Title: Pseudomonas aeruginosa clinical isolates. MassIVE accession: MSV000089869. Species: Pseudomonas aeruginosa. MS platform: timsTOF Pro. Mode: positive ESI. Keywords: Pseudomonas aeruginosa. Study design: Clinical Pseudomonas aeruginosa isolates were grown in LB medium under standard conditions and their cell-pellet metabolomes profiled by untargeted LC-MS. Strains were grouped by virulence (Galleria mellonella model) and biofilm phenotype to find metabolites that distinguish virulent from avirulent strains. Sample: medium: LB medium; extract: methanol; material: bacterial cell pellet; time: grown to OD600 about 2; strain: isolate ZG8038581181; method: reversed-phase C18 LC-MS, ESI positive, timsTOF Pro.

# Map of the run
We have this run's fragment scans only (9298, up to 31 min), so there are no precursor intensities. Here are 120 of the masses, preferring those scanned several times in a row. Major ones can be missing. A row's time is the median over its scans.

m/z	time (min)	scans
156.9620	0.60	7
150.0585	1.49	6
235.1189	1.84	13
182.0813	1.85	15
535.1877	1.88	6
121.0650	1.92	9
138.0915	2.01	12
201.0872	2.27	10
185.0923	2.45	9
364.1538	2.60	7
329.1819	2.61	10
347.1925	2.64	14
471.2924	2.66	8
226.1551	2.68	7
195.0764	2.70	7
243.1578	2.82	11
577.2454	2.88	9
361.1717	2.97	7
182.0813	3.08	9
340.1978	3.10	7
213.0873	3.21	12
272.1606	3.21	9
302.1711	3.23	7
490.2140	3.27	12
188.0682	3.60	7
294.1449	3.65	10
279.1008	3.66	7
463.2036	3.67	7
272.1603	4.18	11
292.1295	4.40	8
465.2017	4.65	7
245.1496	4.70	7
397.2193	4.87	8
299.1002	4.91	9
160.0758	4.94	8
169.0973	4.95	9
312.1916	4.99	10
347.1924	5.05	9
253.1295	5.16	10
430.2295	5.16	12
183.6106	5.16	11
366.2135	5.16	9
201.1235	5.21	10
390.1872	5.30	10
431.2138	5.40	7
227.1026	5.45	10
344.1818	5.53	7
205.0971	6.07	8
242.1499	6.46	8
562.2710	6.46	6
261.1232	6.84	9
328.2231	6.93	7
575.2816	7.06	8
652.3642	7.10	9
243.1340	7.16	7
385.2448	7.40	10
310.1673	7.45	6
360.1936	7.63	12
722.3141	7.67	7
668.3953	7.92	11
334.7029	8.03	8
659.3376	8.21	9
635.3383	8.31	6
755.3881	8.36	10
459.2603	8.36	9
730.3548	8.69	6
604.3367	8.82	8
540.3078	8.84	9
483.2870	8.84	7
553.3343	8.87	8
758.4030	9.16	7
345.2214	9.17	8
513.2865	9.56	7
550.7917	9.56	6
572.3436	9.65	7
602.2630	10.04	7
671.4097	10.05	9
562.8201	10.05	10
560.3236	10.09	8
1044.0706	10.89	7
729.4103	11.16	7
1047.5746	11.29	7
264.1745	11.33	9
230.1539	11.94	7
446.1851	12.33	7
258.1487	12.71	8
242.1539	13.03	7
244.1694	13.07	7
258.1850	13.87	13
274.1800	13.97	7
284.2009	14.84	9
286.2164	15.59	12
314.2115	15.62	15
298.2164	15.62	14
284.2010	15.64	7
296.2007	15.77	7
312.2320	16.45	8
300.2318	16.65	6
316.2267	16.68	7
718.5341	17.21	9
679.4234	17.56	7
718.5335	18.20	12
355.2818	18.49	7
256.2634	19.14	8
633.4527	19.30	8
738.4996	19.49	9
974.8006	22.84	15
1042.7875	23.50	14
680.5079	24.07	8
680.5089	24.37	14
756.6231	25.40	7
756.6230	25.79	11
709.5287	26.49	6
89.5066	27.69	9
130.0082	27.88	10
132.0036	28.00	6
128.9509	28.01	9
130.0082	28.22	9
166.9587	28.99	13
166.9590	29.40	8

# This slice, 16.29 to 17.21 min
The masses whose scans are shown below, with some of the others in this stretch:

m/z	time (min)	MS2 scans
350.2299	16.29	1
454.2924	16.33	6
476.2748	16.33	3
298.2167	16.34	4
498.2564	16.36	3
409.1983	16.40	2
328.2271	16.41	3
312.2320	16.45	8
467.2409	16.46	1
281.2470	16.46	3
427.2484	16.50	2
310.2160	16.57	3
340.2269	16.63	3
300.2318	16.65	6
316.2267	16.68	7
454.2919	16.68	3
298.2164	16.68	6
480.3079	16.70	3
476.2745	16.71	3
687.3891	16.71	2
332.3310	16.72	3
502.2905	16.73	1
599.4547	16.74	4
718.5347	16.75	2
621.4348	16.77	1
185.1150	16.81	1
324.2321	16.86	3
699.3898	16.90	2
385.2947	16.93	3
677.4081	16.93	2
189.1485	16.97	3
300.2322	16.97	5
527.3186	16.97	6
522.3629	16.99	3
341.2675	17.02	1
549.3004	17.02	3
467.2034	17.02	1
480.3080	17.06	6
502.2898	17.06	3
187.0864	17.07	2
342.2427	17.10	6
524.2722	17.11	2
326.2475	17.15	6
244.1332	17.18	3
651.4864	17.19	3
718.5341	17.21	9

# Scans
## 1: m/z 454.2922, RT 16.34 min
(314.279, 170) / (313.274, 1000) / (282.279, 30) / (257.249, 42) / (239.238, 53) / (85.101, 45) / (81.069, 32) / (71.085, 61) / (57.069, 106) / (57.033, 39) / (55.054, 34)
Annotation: Level 3: LPE 16:0 | C21H44NO7P | [M+H]+. Branching and the place of the chain on the backbone are not determined.
Peak assignments: 313.274 C19H37O3+ loss of C2H8NO4P; 257.249 C16H33O2+ loss of C5H12NO5P; 85.101 C6H13+; 71.085 C5H11+; 57.069 C4H9+

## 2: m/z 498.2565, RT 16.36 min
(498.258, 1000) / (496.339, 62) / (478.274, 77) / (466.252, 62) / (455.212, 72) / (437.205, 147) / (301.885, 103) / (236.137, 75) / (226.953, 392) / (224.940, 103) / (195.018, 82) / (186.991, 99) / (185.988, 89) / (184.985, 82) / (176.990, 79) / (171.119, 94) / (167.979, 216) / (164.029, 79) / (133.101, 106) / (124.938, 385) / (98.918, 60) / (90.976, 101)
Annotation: Comes out with scan 1, and together they fit one molecule, C21H44NO7P, as [M+H]+ there and [M+2Na-H]+ here. Without that clue: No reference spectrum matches. No formula scored well. Low-mass fragments fit 133.101 C10H13+.

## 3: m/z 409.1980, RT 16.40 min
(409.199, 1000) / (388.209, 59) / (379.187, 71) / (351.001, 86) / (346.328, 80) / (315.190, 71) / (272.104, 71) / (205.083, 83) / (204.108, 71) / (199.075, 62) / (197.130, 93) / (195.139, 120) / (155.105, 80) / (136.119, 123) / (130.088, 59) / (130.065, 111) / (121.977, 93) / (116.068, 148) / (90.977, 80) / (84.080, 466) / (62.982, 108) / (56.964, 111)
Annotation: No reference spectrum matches. No formula scored well. Mass differences fit CH2O to 379.187. Low-mass fragments fit 130.065 C9H8N+. Commonly read as 130.065 (indole methylene), though other structures fit.

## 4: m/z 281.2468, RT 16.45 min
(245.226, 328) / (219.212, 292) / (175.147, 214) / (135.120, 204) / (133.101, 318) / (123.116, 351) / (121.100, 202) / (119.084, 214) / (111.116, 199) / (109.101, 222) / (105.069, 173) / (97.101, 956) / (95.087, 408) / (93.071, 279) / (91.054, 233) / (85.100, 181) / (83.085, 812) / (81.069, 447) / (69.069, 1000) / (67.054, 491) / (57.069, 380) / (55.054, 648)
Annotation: The ion is C18H33O2+. Likely class: Fatty Acyls.
Peak assignments: 245.226 C18H29+ loss of 2 H2O; 133.101 C10H13+; 123.116 C9H15+ loss of C9H18O2; 111.116 C8H15+ loss of C10H18O2; 109.101 C8H13+ loss of C10H20O2; 105.069 C8H9+; 97.101 C7H13+ loss of C11H20O2; 93.071 C7H9+ loss of C11H24O2; 91.054 C7H7+; 83.085 C6H11+ loss of C12H22O2; 81.069 C6H9+; 69.069 C5H9+; 67.054 C5H7+; 57.069 C4H9+; 55.054 C4H7+

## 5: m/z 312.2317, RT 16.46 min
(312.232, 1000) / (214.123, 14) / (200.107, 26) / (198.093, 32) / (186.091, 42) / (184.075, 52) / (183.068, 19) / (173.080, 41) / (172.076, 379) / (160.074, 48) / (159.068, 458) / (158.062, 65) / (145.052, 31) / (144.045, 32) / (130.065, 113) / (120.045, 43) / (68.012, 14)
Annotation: Ion C21H30NO+, likely [M+H]+ of C21H29NO; structure open. Likely class: Quinolines and derivatives.
Ranked candidates for C21H29NO [M+H]+: 2-(3'-(2'-hexylcyclopropyl)propyl)-4-hydroxyquinoline, CCCCCCC1CC1CCCc1cc(=O)c2ccccc2[nH]1, p=8%; CCCCCCCCCC=CCc1cc(=O)c2ccccc2[nH]1 (in silico), p=7%; not listed, p=85%
Peak assignments: 312.232 C21H30NO+ (precursor); 200.107 C13H14NO+ loss of C8H16; 186.091 C12H12NO+ loss of C9H18; 172.076 C11H10NO+ loss of C10H20; 159.068 C10H9NO+•; 144.045 C9H6NO+ loss of C12H24; 130.065 C9H8N+ loss of C12H22O; 120.045 C7H6NO+ loss of C14H24

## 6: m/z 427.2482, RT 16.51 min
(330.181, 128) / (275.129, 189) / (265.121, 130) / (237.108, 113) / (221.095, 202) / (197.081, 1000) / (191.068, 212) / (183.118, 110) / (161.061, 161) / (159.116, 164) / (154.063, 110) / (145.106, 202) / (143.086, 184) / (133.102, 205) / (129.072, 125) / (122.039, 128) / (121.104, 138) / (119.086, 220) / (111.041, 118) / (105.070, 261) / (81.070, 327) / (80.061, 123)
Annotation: The ion is C26H35O5+.
Ranked candidates for C26H36O6 [M+H-H2O]+: Bufotalin, CC(=O)OC1CC2(O)C3CCC4CC(O)CCC4(C)C3CCC2(C)C1c1ccc(=O)oc1, p=26%; not listed, p=74%
Peak assignments: 275.129 C16H19O4+ loss of C10H16O; 197.081 C10H13O4+; 159.116 C12H15+; 154.063 C8H10O3+•; 143.086 C11H11+; 133.102 C10H13+; 119.086 C9H11+; 105.070 C8H9+; 81.070 C6H9+

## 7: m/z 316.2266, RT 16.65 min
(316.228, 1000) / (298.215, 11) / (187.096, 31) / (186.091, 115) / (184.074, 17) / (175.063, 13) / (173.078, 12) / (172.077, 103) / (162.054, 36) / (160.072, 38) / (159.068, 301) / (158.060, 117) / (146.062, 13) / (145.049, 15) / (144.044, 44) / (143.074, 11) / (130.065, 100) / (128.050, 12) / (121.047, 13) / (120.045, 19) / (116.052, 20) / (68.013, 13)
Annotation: Ion C20H30NO2+, likely [M+H]+ of C20H29NO2; structure open. Likely class: Quinolines and derivatives.
Ranked candidates for C20H29NO2 [M+H]+: 1-hydroxy-2-undecylquinolin-4-one, CCCCCCCCCCCc1cc(=O)c2ccccc2n1O, p=46%; not listed, p=54%
Peak assignments: 316.228 C20H30NO2+ (precursor); 186.091 C12H12NO+ loss of C8H18O; 172.077 C11H10NO+ loss of C9H20O; 162.054 C9H8NO2+ loss of C11H22; 159.068 C10H9NO+•; 158.060 C10H8NO+ loss of C10H22O; 144.044 C9H6NO+ loss of C11H24O; 130.065 C9H8N+ loss of C11H22O2; 120.045 C7H6NO+ loss of C13H24O; 68.013 C3H2NO+

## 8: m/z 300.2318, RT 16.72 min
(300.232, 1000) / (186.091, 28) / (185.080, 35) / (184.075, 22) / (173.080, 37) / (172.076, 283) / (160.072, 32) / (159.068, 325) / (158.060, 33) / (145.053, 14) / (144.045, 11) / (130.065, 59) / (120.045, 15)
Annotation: The ion is C20H30NO+. Likely class: Quinolines and derivatives.
Peak assignments: 300.232 C20H30NO+ (precursor); 186.091 C12H12NO+ loss of C8H18; 172.076 C11H10NO+ loss of C9H20; 159.068 C10H9NO+•; 158.060 C10H8NO+ loss of C10H22; 130.065 C9H8N+ loss of C11H22O; 120.045 C7H6NO+ loss of C13H24

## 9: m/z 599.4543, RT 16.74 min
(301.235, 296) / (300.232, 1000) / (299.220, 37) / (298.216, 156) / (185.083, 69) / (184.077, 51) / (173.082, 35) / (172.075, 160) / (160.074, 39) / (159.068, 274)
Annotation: The ion is C40H59N2O2+. Likely class: Quinolines and derivatives.
Peak assignments: 300.232 C20H30NO+; 298.216 C20H28NO+; 172.075 C11H10NO+; 159.068 C10H9NO+•

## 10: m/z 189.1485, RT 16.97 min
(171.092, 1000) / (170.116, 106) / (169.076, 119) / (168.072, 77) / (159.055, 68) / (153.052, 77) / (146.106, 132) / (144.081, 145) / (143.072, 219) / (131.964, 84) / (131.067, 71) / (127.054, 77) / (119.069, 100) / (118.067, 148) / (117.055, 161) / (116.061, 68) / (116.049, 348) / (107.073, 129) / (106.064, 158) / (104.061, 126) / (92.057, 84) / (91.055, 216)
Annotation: Ion formula probably C10H21O3+. This scan alone may not settle the call.

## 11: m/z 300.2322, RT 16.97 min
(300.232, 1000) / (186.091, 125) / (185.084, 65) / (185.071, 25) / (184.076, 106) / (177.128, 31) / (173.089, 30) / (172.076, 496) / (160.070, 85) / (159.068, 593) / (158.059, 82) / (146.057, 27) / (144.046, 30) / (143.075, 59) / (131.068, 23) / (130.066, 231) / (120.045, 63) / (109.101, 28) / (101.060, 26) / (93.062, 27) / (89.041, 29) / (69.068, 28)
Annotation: [M+H]+ of C20H29NO; a weak lead is 2-Undecyl-4(1H)-quinolinone, CCCCCCCCCCCc1cc(=O)c2ccccc2[nH]1 or something close to it. Likely class: Quinolines and derivatives.
Peak assignments: 300.232 C20H30NO+ (precursor); 186.091 C12H12NO+ loss of C8H18; 177.128 C12H17O+ loss of C8H13N; 172.076 C11H10NO+ loss of C9H20; 159.068 C10H9NO+•; 158.059 C10H8NO+ loss of C10H22; 130.066 C9H8N+ loss of C11H22O; 120.045 C7H6NO+ loss of C13H24; 109.101 C8H13+ loss of C12H17NO

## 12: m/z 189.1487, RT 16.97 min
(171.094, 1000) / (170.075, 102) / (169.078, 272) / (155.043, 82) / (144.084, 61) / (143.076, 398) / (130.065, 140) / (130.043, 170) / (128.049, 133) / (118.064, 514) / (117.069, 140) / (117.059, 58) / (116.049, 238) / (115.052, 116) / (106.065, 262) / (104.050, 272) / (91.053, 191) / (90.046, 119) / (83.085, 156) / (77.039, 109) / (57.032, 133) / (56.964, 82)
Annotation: Ion formula probably C10H21O3+. This scan alone may not settle the call. Much of the strong signal is not assigned to this ion.

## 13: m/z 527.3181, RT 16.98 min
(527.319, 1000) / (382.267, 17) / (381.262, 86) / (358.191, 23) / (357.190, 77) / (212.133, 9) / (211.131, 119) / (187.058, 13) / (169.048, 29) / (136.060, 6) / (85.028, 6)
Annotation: [M+Na]+ of C26H48O9; probably Rha-C10-C10, CCCCCCCC(CC(=O)O)OC(=O)CC(CCCCCCC)OC1OC(C)C(O)C(O)C1O or a near isomer. Likely class: Fatty Acyls.
Peak assignments: 527.319 C26H48NaO9+ (precursor); 381.262 C20H38NaO5+ loss of C6H10O4; 211.131 C10H20NaO3+; 187.058 C6H12NaO5+; 169.048 C6H10NaO4+; 85.028 C4H5O2+

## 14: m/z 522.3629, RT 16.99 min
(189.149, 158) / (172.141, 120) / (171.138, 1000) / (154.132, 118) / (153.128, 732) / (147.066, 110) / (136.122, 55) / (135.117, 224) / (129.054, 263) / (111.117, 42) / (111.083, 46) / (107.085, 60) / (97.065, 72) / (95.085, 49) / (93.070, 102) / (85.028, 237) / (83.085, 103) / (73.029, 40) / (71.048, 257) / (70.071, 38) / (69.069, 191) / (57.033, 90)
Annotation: Appears at about the same time as scan 13, and the two masses fit one molecule, C26H48O9, as [M+Na]+ there and [M+NH4]+ here. [M+NH4]+ of C26H48O9; a weak lead is Rha-C10-C10, CCCCCCCC(CC(=O)O)OC(=O)CC(CCCCCCC)OC1OC(C)C(O)C(O)C1O or something close to it. Likely class: Fatty Acyls.
Peak assignments: 189.149 C10H21O3+; 171.138 C10H19O2+; 153.128 C10H17O+; 147.066 C6H11O4+; 135.117 C10H15+; 129.054 C6H9O3+; 111.117 C8H15+; 107.085 C8H11+; 97.065 C6H9O+; 95.085 C7H11+; 93.070 C7H9+; 85.028 C4H5O2+; 83.085 C6H11+; 73.029 C3H5O2+; 71.048 C4H7O+; 69.069 C5H9+; 57.033 C3H5O+

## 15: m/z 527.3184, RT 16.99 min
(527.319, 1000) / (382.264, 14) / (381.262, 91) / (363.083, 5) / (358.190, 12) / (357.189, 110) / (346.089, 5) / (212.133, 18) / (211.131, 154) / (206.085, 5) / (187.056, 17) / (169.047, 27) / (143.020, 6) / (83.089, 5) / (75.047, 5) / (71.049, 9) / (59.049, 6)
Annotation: [M+Na]+ of C26H48O9; probably Rha-C10-C10, CCCCCCCC(CC(=O)O)OC(=O)CC(CCCCCCC)OC1OC(C)C(O)C(O)C1O or a near isomer. Likely class: Fatty Acyls.
Peak assignments: 527.319 C26H48NaO9+ (precursor); 381.262 C20H38NaO5+ loss of C6H10O4; 357.189 C16H30NaO7+ loss of C10H18O2; 211.131 C10H20NaO3+; 169.047 C6H10NaO4+; 71.049 C4H7O+

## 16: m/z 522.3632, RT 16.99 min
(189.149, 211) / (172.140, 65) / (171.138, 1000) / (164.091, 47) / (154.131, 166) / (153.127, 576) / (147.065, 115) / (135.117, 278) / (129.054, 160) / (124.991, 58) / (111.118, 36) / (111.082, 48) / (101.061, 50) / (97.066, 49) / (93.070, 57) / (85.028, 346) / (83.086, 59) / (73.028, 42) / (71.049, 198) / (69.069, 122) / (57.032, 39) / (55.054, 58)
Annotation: Appears at about the same time as scan 13, and together they fit one molecule, C26H48O9, as [M+Na]+ there and [M+NH4]+ here. [M+NH4]+ of C26H48O9; probably Rha-C10-C10, CCCCCCCC(CC(=O)O)OC(=O)CC(CCCCCCC)OC1OC(C)C(O)C(O)C1O or a near isomer. Likely class: Fatty Acyls.
Peak assignments: 189.149 C10H21O3+; 171.138 C10H19O2+; 153.127 C10H17O+; 147.065 C6H11O4+; 135.117 C10H15+; 129.054 C6H9O3+; 93.070 C7H9+; 85.028 C4H5O2+; 83.086 C6H11+; 73.028 C3H5O2+; 71.049 C4H7O+; 69.069 C5H9+; 55.054 C4H7+

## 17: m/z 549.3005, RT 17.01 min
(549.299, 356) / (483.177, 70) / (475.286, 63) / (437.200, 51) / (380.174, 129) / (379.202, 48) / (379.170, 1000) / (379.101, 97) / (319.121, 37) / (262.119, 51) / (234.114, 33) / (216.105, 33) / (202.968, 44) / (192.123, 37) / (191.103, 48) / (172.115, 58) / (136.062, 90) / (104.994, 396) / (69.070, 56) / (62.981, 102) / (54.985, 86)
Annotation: Elutes with scan 13, and together they fit one molecule, C26H48O9, as [M+Na]+ there and [M+2Na-H]+ here. Going by this scan only: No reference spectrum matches. No formula scored well. Low-mass fragments fit 136.062 C5H6N5+, 69.070 C5H9+.

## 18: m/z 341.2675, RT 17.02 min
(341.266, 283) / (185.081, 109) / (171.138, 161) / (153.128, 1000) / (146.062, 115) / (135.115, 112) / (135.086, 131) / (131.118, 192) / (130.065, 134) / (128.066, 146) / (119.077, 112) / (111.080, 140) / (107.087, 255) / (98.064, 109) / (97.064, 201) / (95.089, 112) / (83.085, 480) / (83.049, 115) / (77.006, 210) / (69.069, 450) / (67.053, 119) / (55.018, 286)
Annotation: Ion formula probably C20H37O4+. This ion alone may not settle the call.
Peak assignments: 341.266 C20H37O4+ (precursor); 185.081 C9H13O4+ loss of C11H24; 171.138 C10H19O2+ loss of C10H18O2; 153.128 C10H17O+ loss of C10H20O3; 111.080 C7H11O+; 107.087 C8H11+; 97.064 C6H9O+; 83.049 C5H7O+; 69.069 C5H9+; 55.018 C3H3O+

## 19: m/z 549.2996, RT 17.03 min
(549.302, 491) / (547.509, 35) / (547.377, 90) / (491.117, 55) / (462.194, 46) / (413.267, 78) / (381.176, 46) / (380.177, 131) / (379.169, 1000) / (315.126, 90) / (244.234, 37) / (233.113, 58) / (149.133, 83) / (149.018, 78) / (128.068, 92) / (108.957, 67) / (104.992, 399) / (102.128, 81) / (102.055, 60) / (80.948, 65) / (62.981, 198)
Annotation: Appears at about the same time as scan 13, and together they fit one molecule, C26H48O9, as [M+Na]+ there and [M+2Na-H]+ here. Without that clue: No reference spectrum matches. No formula scored well. Low-mass fragments fit 149.133 C11H17+, 102.128 C6H16N+, 102.055 C4H8NO2+.

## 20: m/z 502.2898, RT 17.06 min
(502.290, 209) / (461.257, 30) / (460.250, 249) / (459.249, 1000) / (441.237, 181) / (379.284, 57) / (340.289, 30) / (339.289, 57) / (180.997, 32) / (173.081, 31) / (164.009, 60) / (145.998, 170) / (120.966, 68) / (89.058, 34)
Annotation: Ion C23H46NNaO7P+, likely [M+Na]+ of C23H46NO7P; structure open. Likely class: Glycerophospholipids.
Peak assignments: 502.290 C23H46NNaO7P+ (precursor); 459.249 C21H41NaO7P+ loss of C2H5N; 441.237 C21H39NaO6P+ loss of C2H7NO; 379.284 C21H40NaO4+ loss of C2H6NO3P; 339.289 C21H39O3+ loss of C2H7NNaO4P; 164.009 C2H8NNaO4P+; 145.998 C2H6NNaO3P+

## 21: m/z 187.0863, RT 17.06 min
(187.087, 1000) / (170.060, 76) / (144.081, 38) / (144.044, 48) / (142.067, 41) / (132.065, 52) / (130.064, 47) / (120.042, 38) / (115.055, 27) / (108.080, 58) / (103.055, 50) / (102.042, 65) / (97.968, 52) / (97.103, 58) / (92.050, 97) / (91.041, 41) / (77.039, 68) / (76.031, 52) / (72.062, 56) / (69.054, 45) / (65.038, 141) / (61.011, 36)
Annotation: Ion C11H11N2O+, likely [M+H]+ of C11H10N2O; structure open.
Ranked candidates for C11H10N2O [M+H]+: 2-[(E)-prop-1-enyl]-3H-quinazolin-4-one, CC=Cc1nc2ccccc2c(=O)[nH]1, p=10%; Deoxyvasicinone, O=c1c2ccccc2nc2n1CCC2, p=6%; 1-methylfuro[2,3-b]indolizin-2-amine, Cc1c(N)oc2cc3ccccn3c12, p=3%; not listed, p=81%
Peak assignments: 187.087 C11H11N2O+ (precursor); 170.060 C11H8NO+ loss of NH3; 144.081 C10H10N+ loss of HNCO; 144.044 C9H6NO+ loss of C2H5N; 130.064 C9H8N+ loss of C2H3NO; 115.055 C9H7+ loss of C2H4N2O; 103.055 C8H7+ loss of C3H4N2O; 92.050 C6H6N+ loss of C5H5NO; 91.041 C6H5N+•; 77.039 C6H5+ loss of C5H6N2O; 76.031 C6H4+•; 65.038 C5H5+ loss of C6H6N2O

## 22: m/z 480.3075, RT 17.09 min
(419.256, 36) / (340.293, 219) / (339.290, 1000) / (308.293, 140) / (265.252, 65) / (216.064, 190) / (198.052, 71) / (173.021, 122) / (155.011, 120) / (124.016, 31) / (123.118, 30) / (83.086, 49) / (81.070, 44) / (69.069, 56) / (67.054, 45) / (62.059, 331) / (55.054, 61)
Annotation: Comes out with scan 20, and the two masses fit one molecule, C23H46NO7P, as [M+Na]+ there and [M+H]+ here. LPE 18:1, C23H46NO7P, [M+H]+; lysophosphatidylethanolamine by its class-specific fragments.
Peak assignments: 339.290 C21H39O3+ loss of C2H8NO4P; 265.252 C18H33O+; 216.064 C5H15NO6P+; 198.052 C5H13NO5P+; 173.021 C3H10O6P+; 155.011 C3H8O5P+; 83.086 C6H11+; 81.070 C6H9+; 69.069 C5H9+; 67.054 C5H7+; 62.059 C2H8NO+; 55.054 C4H7+

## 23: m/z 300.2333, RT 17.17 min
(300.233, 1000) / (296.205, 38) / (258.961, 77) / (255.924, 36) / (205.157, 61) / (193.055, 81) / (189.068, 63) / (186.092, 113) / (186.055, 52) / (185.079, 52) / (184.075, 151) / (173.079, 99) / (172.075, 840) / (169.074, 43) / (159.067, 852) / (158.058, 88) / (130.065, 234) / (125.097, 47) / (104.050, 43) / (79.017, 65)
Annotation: Ion C20H30NO+, likely [M+H]+ of C20H29NO; structure open. Likely class: Quinolines and derivatives. This scan alone may not settle the call.
Ranked candidates for C20H29NO [M+H]+: 2-Undecyl-4(1H)-quinolinone, CCCCCCCCCCCc1cc(=O)c2ccccc2[nH]1, p=29%; 1-methyl-2-n-decylquinolin-4(1h)-one, CCCCCCCCCCc1cc(=O)c2ccccc2n1C, p=4%; not listed, p=67%
Peak assignments: 300.233 C20H30NO+ (precursor); 186.092 C12H12NO+ loss of C8H18; 172.075 C11H10NO+ loss of C9H20; 159.067 C10H9NO+•; 130.065 C9H8N+ loss of C11H22O; 104.050 C7H6N+ loss of C13H24O

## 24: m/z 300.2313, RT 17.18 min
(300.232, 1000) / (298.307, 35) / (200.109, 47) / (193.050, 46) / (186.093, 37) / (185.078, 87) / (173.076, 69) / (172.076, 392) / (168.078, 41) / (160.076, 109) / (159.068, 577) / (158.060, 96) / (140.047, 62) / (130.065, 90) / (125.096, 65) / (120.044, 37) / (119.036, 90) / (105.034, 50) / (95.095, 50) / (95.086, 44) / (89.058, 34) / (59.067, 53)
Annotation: [M+H]+ of C20H29NO; a weak lead is 2-Undecyl-4(1H)-quinolinone, CCCCCCCCCCCc1cc(=O)c2ccccc2[nH]1 or something close to it. Likely class: Quinolines and derivatives.
Peak assignments: 300.232 C20H30NO+ (precursor); 172.076 C11H10NO+ loss of C9H20; 160.076 C10H10NO+ loss of C10H20; 159.068 C10H9NO+•; 158.060 C10H8NO+ loss of C10H22; 130.065 C9H8N+ loss of C11H22O; 125.096 C8H13O+ loss of C12H17N; 120.044 C7H6NO+ loss of C13H24; 119.036 C7H5NO+•; 105.034 C7H5O+ loss of C13H25N; 95.086 C7H11+

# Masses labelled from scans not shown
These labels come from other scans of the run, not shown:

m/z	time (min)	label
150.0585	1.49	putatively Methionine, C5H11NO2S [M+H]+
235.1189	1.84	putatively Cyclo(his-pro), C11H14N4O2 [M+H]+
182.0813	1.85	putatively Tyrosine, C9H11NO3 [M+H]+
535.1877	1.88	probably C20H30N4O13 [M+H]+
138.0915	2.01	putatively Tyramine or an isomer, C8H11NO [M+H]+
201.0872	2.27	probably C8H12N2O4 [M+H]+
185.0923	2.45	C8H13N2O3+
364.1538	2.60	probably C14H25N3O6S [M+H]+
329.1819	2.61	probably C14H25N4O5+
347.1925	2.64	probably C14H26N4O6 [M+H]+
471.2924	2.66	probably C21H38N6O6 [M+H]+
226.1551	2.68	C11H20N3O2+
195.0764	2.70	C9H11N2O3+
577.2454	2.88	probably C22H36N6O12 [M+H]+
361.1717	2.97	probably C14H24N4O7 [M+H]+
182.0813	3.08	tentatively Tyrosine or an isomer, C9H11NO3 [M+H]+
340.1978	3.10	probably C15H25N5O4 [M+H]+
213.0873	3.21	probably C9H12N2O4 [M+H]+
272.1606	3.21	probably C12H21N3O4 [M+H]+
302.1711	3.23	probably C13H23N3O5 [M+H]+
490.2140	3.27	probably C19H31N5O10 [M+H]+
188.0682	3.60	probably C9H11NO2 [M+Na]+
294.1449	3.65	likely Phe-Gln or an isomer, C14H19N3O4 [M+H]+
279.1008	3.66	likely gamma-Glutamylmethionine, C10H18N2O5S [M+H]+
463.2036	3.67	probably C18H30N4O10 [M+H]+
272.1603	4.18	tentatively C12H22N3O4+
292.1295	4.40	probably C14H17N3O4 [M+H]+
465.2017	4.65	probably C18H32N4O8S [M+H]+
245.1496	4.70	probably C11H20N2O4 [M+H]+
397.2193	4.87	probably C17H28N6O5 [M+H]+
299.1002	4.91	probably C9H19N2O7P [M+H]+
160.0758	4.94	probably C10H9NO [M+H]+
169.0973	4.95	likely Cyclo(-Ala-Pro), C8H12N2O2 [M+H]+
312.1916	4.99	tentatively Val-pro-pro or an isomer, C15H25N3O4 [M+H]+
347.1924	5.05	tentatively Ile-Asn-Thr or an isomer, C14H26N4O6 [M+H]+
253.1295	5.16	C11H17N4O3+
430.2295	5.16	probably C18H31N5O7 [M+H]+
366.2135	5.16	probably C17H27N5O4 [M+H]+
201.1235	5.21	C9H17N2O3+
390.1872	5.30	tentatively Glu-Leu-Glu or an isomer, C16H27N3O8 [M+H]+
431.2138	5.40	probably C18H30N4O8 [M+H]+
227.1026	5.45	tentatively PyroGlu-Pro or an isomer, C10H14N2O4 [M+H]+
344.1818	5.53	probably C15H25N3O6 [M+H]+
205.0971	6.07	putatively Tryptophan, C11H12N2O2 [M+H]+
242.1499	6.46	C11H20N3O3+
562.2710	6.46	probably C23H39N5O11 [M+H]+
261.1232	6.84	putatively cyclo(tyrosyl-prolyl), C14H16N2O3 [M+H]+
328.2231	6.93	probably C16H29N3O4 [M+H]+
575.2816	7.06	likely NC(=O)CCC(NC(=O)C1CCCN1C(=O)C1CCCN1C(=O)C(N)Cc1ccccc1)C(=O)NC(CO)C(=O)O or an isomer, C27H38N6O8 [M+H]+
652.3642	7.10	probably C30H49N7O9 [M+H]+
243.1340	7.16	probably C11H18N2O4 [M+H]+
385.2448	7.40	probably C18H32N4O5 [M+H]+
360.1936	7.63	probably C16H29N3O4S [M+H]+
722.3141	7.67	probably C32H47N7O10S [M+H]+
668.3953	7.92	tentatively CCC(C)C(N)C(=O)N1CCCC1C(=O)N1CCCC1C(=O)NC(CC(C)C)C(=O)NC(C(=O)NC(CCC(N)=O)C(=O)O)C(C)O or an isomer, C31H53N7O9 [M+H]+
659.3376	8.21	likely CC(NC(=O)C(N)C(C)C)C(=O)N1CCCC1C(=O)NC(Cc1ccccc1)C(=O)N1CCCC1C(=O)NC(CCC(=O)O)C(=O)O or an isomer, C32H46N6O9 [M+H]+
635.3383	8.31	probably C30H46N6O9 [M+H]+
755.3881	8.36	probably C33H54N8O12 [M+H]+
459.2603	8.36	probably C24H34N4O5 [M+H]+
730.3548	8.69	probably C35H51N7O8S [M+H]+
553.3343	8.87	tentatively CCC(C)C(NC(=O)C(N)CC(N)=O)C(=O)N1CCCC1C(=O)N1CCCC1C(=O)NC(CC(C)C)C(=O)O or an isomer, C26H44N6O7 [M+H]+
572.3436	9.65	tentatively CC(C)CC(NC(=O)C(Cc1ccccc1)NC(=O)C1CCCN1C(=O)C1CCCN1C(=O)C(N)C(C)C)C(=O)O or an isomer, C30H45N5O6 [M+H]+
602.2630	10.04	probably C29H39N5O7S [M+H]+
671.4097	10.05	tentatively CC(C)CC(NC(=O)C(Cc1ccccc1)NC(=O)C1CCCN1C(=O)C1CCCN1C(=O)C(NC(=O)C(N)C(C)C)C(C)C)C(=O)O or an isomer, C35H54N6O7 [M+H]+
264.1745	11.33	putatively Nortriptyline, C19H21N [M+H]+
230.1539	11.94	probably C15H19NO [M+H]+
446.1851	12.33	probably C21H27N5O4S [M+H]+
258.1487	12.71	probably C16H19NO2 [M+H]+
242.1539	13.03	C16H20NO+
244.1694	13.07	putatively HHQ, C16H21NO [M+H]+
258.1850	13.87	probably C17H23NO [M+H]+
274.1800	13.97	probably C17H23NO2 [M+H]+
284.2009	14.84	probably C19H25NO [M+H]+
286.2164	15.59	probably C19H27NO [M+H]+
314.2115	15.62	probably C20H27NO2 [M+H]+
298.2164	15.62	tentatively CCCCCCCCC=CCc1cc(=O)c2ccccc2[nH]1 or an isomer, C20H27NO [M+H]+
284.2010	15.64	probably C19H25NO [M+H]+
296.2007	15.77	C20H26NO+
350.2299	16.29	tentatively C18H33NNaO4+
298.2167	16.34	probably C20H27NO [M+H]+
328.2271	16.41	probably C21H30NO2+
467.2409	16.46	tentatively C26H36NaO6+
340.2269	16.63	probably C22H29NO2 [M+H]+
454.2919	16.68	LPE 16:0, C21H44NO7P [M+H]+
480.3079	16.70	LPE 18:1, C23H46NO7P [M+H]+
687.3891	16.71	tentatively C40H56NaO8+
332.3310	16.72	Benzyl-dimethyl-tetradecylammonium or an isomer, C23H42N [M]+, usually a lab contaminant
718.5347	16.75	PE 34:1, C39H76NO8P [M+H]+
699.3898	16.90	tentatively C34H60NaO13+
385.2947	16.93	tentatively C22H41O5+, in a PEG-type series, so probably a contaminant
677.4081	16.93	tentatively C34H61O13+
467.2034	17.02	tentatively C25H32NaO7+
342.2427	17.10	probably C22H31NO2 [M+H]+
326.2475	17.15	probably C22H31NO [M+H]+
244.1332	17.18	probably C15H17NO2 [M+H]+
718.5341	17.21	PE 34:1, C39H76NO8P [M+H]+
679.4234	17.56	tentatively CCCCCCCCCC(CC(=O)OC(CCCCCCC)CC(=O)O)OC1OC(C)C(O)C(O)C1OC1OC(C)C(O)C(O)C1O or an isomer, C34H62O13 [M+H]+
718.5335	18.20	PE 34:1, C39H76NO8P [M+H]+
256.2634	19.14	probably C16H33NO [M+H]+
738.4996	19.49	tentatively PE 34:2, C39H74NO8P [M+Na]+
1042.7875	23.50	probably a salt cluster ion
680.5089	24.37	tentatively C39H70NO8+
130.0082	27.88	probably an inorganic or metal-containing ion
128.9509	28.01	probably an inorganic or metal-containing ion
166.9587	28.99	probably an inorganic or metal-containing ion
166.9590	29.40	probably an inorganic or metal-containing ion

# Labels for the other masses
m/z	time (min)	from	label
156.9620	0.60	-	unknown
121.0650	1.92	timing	probably [M+H-NH3]+ of the molecule that gives 138.0915 (putatively Tyramine or an isomer)
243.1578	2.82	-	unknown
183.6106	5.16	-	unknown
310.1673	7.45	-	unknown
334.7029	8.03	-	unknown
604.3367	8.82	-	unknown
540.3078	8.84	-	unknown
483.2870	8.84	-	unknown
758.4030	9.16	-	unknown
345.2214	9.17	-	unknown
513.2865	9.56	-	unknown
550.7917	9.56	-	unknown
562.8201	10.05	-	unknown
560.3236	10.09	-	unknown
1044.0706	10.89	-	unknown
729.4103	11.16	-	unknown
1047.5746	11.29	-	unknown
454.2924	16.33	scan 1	LPE 16:0, C21H44NO7P [M+H]+
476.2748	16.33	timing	probably [M+Na]+ of the molecule that gives 454.2924 (LPE 16:0)
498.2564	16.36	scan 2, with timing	probably [M+2Na-H]+ of the molecule that gives 454.2924 (LPE 16:0)
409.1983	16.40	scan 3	unknown
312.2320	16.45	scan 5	probably C21H29NO [M+H]+
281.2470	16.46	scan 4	C18H33O2+
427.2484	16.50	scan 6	C26H35O5+
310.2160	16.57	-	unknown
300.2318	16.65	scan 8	C20H30NO+
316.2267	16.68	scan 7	probably C20H29NO2 [M+H]+
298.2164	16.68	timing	probably [M+H-H2O]+ of the molecule that gives 316.2267 (C20H29NO2)
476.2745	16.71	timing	probably [M+Na]+ of the molecule that gives 454.2919 (LPE 16:0)
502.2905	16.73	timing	probably [M+Na]+ of the molecule that gives 480.3079 (LPE 18:1)
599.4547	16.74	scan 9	C40H59N2O2+
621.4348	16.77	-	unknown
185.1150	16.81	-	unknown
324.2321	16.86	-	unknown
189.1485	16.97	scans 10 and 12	tentatively C10H21O3+
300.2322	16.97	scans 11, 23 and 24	tentatively 2-Undecyl-4(1H)-quinolinone or an isomer, C20H29NO [M+H]+
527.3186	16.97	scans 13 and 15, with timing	probably [M+Na]+ of the molecule that gives 522.3629 (likely Rha-C10-C10 or an isomer)
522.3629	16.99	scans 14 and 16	likely Rha-C10-C10 or an isomer, C26H48O9 [M+NH4]+
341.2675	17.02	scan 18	tentatively C20H37O4+, in a PEG-type series, so probably a contaminant
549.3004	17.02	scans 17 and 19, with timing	probably [M+2Na-H]+ of the molecule that gives 522.3629 (likely Rha-C10-C10 or an isomer)
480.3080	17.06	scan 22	LPE 18:1, C23H46NO7P [M+H]+
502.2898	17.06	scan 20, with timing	probably [M+Na]+ of the molecule that gives 480.3080 (LPE 18:1)
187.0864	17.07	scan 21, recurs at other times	probably C11H10N2O [M+H]+ (perhaps background, or a peak's tail)
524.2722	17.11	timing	probably [M+2Na-H]+ of the molecule that gives 480.3080 (LPE 18:1)
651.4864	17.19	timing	probably [2M+H]+ of the molecule that gives 326.2475 (C22H31NO)
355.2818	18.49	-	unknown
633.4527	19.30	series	probably an ethoxylated polymer, one of a series with steps of C2H4O
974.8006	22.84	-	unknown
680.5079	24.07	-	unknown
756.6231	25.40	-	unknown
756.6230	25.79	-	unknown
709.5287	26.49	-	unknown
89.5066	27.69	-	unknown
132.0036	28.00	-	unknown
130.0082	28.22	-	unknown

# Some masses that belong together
- At 2.01 min, 2 masses probably come from one molecule, putatively Tyramine or an isomer (C8H11NO): 138.0915 [M+H]+ and 121.0650 [M+H-NH3]+.
- At 16.33 min, 3 masses probably come from one molecule, LPE 16:0 (C21H44NO7P): 454.2924 [M+H]+, 476.2748 [M+Na]+ and 498.2564 [M+2Na-H]+.
- At 16.68 min, 2 masses probably come from one molecule, C20H29NO2: 316.2267 [M+H]+ and 298.2164 [M+H-H2O]+.
- At 16.68 min, 2 masses probably come from one molecule, LPE 16:0 (C21H44NO7P): 454.2919 [M+H]+ and 476.2745 [M+Na]+.
- At 16.70 min, 2 masses probably come from one molecule, LPE 18:1 (C23H46NO7P): 480.3079 [M+H]+ and 502.2905 [M+Na]+.
- At 16.99 min, 3 masses probably come from one molecule, likely Rha-C10-C10 or an isomer (C26H48O9): 522.3629 [M+NH4]+, 527.3186 [M+Na]+ and 549.3004 [M+2Na-H]+.
- At 17.06 min, 3 masses probably come from one molecule, LPE 18:1 (C23H46NO7P): 480.3080 [M+H]+, 502.2898 [M+Na]+ and 524.2722 [M+2Na-H]+.
- At 17.15 min, 2 masses probably come from one molecule, C22H31NO: 326.2475 [M+H]+ and 651.4864 [2M+H]+.